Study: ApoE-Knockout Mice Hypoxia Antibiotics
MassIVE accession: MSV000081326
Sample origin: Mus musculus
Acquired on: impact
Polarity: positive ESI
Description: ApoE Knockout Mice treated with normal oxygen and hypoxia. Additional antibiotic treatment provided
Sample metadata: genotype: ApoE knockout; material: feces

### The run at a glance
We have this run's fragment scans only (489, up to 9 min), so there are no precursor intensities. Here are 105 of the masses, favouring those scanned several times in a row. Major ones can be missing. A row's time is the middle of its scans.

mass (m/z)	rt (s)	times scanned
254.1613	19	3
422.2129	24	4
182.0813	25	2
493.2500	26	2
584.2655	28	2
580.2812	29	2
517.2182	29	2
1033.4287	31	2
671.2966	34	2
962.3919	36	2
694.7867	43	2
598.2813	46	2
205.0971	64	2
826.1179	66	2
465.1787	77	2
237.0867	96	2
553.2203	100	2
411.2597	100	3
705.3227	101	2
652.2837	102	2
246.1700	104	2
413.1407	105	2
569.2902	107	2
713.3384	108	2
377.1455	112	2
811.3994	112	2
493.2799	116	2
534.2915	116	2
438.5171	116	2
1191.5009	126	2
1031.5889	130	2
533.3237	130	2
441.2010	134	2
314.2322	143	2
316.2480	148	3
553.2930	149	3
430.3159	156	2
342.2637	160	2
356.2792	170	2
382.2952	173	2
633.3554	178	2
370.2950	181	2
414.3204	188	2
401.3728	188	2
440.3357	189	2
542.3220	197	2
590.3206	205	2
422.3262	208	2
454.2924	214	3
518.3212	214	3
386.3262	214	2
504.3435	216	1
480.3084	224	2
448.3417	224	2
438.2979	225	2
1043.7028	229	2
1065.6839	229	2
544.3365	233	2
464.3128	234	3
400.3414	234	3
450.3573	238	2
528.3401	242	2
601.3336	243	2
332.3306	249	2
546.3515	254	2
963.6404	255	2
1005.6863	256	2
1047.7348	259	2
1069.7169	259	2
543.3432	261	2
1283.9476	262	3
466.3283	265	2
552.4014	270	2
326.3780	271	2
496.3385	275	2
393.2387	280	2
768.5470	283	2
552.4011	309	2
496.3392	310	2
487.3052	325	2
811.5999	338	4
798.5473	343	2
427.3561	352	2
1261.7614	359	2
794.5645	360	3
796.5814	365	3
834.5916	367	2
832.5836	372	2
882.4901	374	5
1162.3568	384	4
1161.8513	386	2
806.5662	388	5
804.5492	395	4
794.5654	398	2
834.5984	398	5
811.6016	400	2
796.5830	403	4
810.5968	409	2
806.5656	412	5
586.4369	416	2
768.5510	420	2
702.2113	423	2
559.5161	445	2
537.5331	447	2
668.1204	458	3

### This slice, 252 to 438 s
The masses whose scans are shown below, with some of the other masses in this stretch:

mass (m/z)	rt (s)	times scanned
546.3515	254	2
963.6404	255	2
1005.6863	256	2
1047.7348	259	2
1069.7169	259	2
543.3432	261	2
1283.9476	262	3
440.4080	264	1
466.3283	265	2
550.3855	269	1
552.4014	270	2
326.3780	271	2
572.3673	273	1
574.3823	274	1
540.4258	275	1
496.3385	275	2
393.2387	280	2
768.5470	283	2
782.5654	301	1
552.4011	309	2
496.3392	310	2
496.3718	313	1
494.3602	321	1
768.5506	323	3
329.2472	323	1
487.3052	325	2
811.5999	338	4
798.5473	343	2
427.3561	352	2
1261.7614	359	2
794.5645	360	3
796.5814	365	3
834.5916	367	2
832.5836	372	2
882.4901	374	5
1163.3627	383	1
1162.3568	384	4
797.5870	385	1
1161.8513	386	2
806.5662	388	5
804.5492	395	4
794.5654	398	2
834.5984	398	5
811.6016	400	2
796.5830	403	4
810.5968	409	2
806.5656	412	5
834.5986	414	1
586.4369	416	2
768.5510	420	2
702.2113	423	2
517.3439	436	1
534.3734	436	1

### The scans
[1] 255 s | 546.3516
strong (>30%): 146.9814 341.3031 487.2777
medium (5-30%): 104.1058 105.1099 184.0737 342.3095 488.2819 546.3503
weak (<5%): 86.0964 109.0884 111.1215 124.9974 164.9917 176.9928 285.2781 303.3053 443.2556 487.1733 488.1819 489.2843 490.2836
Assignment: Assigned product ions: 487.2777 C23H45NaO7P+, 341.3031 C21H41O3+, 176.9928 C3H7NaO5P+, 146.9814 C2H5NaO4P+, 104.1058 C5H14NO+. Level 3: C26H54NO7P | [M+Na]+ | LPC 18:0 or isomer. Branching and the place of the chain on the backbone are not determined.

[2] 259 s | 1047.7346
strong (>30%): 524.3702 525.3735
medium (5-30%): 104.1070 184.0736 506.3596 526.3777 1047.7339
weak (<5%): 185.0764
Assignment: Appears at about the same time as scan 1, and the two masses fit one molecule, C26H54NO7P, as [M+Na]+ there and [2M+H]+ here. So this ion is probably C52H109N2O14P2+.

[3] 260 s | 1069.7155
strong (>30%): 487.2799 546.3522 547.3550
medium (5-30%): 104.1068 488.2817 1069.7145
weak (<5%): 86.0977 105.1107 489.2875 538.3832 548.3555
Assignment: Elutes with scan 1, and the two masses fit one molecule, C26H54NO7P, as [M+Na]+ there and [2M+Na]+ here. So this ion is probably C52H108N2NaO14P2+.

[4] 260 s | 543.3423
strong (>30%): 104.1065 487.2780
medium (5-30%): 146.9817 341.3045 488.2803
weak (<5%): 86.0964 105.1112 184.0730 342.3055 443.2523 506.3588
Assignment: Probably LPS 18:0, C24H48NO9P, as [M+NH4]+. This ion alone may not settle the call. (p = 0.72)

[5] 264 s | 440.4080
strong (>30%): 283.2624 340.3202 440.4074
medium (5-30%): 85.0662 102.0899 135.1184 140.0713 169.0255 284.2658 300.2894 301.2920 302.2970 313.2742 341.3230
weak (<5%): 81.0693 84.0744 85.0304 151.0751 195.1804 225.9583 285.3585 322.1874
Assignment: Best ion formula, uncertain: C27H54NO3+. A better scan would help confirm this. (p = 0.78)

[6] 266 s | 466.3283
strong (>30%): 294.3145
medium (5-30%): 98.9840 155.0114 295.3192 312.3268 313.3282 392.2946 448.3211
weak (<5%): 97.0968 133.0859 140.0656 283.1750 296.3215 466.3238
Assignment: Probably LPE O-18:1, C23H48NO6P, as [M+H]+. A better scan would help confirm this. (p = 0.71)

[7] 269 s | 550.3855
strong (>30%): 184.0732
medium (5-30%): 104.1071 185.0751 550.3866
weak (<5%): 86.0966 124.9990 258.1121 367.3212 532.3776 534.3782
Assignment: Assigned ions: 184.0732 C5H15NO4P+, 124.9990 C2H6O4P+, 104.1071 C5H14NO+. Level 3: LPC 20:1 | C28H56NO7P | [M+H]+. The chain is known only by its carbons and double bonds.

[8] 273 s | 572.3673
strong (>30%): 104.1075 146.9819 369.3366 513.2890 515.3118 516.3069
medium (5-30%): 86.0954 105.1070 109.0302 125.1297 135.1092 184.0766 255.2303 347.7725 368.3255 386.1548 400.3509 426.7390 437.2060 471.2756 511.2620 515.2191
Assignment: Elutes with scan 7, and together they fit one molecule, C28H56NO7P, as [M+H]+ there and [M+Na]+ here. So this ion is probably C28H56NNaO7P+.
Candidates for C28H56NO7P [M+Na]+, with the chance of each: 9% CCCCCCC1CC1CCCCCCCCCCC(=O)OCC(O)COP(=O)([O-])OCC[N+](C)(C)C (in silico); 91% something else

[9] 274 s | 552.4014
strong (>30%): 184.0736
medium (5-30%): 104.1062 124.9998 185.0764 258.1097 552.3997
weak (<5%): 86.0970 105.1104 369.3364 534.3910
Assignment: Assigned product ions: 258.1097 C8H21NO6P+, 184.0736 C5H15NO4P+, 124.9998 C2H6O4P+, 104.1062 C5H14NO+. Lipid: LPC 20:0 (C28H58NO7P, [M+H]+). The spectrum gives chain length, not branching or attachment site.

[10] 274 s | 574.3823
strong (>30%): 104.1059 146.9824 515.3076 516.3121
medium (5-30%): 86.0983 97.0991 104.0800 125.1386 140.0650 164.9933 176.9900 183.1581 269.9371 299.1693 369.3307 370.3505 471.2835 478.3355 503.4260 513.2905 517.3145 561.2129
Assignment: Comes out with scan 9, and together they fit one molecule, C28H58NO7P, as [M+H]+ there and [M+Na]+ here. A weak lead: LPC 20:0, C28H58NO7P, [M+Na]+. A better scan would help confirm this. (p = 0.56)

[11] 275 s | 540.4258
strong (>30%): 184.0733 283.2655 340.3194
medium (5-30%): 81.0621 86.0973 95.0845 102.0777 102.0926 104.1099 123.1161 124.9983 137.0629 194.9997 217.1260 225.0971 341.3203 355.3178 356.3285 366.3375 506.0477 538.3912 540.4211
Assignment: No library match. Formula: undetermined. Low-mass fragments fit 123.1161 C9H15+, 95.0845 C7H11+.

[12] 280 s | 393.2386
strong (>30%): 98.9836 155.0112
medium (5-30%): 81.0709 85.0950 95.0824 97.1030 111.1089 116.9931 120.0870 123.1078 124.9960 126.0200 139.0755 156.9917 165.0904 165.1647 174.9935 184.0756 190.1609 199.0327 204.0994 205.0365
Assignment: Assigned ions: 165.0904 C10H13O2+, 139.0755 C8H11O2+, 98.9836 H4O4P+. Likely formula C19H37O6P ([M+H]+, ion C19H38O6P+).

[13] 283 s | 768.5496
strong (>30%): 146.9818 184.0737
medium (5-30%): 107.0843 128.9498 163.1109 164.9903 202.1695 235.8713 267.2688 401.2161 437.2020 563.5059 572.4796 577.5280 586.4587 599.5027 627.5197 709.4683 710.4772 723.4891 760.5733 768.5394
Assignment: Assigned ions: 577.5280 C34H74O4P+, 267.2688 C18H35O+, 184.0737 C5H15NO4P+, 107.0843 C8H11+. Likely formula C43H78NO8P ([M+H]+, ion C43H79NO8P+). (p = 0.76)

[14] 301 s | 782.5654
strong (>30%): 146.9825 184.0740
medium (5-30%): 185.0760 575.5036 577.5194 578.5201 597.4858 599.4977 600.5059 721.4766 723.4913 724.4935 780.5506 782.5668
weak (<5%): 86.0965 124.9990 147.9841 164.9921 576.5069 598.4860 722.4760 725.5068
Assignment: Fragments: 723.4913 C39H73NaO8P+, 599.4977 C37H68NaO4+. Best ion formula, uncertain: C42H82NNaO8P+.

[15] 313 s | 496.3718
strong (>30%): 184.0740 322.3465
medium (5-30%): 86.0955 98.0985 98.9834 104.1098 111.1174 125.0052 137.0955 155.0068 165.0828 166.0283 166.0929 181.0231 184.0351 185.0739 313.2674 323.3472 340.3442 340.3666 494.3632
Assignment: Peaks explained: 322.3465 C22H44N+, 137.0955 C9H13O+, 86.0955 C5H12N+. Best ion formula, uncertain: C25H55NO6P+.

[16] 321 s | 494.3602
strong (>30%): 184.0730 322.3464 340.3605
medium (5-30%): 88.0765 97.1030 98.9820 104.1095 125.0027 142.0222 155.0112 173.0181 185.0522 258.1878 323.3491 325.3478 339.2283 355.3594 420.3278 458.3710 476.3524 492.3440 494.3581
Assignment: Ion formula C25H53NO6P+; adduct and structure open. A better scan would help confirm this. (p = 0.96)

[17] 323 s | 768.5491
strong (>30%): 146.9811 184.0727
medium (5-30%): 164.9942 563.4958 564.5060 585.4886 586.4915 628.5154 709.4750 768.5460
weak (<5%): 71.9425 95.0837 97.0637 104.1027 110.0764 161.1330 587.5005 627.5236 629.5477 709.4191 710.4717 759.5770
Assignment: Peaks explained: 710.4717 C39H69NO8P+, 184.0727 C5H15NO4P+, 164.9942 C4H6O5P+. Best ion formula, uncertain: C43H79NO8P+. (p = 0.52)

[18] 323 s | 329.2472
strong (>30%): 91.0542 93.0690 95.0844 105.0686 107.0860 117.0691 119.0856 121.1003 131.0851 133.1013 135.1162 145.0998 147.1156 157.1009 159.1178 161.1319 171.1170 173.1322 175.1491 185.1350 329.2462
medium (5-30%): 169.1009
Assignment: Peaks explained: 147.1156 C11H15+, 133.1013 C10H13+, 131.0851 C10H11+, 119.0856 C9H11+, 117.0691 C9H9+, 107.0860 C8H11+. Ion formula C22H33O2+; adduct and structure open. (p = 1.00)

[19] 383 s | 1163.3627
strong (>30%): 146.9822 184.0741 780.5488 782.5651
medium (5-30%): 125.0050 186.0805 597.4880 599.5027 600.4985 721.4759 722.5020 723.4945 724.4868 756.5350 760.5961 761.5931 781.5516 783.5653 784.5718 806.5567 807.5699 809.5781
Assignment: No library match. Formula: undetermined.

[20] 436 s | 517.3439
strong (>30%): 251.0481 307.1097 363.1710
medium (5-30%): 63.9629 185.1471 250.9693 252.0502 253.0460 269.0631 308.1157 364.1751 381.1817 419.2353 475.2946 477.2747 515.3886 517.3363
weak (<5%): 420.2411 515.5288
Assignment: Fragment formulas: 419.2353 C24H36O4P+, 363.1710 C20H28O4P+, 307.1097 C16H20O4P+. Likely formula C31H49O4P ([M+H]+, ion C31H50O4P+). (p = 0.93).
Candidates for C31H49O4P [M+H]+, with the chance of each: 14% CC(C)OP(=O)(Oc1ccc(C(C)(C)C)cc1C(C)(C)C)Oc1ccc(C(C)(C)C)cc1C(C)(C)C (in silico); 6% CCCOP(=O)(Oc1ccc(C(C)(C)C)cc1C(C)(C)C)Oc1ccc(C(C)(C)C)cc1C(C)(C)C (in silico); 80% something else

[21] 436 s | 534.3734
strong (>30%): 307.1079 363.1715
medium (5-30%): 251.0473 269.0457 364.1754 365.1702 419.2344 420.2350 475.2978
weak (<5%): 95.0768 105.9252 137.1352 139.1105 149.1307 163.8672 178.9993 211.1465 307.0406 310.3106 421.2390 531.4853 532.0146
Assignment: Fragment formulas: 475.2978 C28H44O4P+, 419.2344 C24H36O4P+, 363.1715 C20H28O4P+, 307.1079 C16H20O4P+. Likely formula C31H49O4P ([M+NH4]+, ion C31H53NO4P+). (p = 0.71).
Candidates for C31H49O4P [M+NH4]+, with the chance of each: 9% CC(C)OP(=O)(Oc1ccc(C(C)(C)C)cc1C(C)(C)C)Oc1ccc(C(C)(C)C)cc1C(C)(C)C (in silico); 7% CCCOP(=O)(Oc1ccc(C(C)(C)C)cc1C(C)(C)C)Oc1ccc(C(C)(C)C)cc1C(C)(C)C (in silico); 84% something else

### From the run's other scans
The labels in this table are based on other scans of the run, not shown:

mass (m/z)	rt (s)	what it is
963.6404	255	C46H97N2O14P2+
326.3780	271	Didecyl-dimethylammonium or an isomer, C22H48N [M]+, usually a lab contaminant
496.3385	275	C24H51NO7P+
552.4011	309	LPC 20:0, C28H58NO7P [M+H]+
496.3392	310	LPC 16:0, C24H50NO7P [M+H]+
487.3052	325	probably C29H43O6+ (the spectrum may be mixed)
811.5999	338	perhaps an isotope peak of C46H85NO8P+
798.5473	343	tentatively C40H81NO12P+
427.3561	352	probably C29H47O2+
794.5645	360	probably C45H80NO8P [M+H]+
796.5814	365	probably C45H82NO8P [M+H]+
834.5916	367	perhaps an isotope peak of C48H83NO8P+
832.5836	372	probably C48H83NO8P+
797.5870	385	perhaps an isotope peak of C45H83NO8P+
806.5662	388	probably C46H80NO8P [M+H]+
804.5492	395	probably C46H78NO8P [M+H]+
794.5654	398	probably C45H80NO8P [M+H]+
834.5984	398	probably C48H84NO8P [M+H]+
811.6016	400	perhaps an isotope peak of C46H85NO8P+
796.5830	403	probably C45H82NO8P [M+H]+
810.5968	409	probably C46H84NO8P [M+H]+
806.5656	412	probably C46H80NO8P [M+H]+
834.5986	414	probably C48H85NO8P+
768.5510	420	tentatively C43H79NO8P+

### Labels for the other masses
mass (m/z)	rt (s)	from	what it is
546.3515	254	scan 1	tentatively LPC 18:0 or an isomer, C26H54NO7P [M+Na]+
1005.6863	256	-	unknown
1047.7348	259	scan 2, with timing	probably [2M+H]+ of the molecule that gives 546.3515 (tentatively LPC 18:0 or an isomer)
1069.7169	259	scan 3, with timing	probably [2M+Na]+ of the molecule that gives 546.3515 (tentatively LPC 18:0 or an isomer)
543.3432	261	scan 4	likely LPS 18:0, C24H48NO9P [M+NH4]+
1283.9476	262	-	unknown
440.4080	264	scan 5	tentatively C27H54NO3+
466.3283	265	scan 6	likely LPE O-18:1, C23H48NO6P [M+H]+
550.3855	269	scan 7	LPC 20:1, C28H56NO7P [M+H]+
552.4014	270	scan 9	LPC 20:0, C28H58NO7P [M+H]+
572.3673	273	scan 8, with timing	probably [M+Na]+ of the molecule that gives 550.3855 (LPC 20:1)
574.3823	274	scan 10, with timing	probably [M+Na]+ of the molecule that gives 552.4014 (LPC 20:0)
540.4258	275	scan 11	unknown
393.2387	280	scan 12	probably C19H37O6P [M+H]+
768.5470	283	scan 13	probably C43H78NO8P [M+H]+
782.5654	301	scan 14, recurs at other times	tentatively C42H82NNaO8P+ (perhaps background, or a peak's tail)
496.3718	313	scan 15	tentatively C25H55NO6P+
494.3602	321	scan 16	probably C25H53NO6P+
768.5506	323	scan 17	tentatively C43H79NO8P+
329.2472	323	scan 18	C22H33O2+
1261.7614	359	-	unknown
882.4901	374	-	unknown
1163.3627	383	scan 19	unknown
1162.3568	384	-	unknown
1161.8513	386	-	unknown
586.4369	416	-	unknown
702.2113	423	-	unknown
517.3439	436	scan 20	probably C31H49O4P [M+H]+
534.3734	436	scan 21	probably C31H49O4P [M+NH4]+

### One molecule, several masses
- At 254 s, 3 masses probably come from one molecule, tentatively LPC 18:0 or an isomer (C26H54NO7P): 546.3515 [M+Na]+, 1047.7348 [2M+H]+ and 1069.7169 [2M+Na]+.
- At 269 s, 2 masses probably come from one molecule, LPC 20:1 (C28H56NO7P): 550.3855 [M+H]+ and 572.3673 [M+Na]+.
- At 270 s, 2 masses probably come from one molecule, LPC 20:0 (C28H58NO7P): 552.4014 [M+H]+ and 574.3823 [M+Na]+.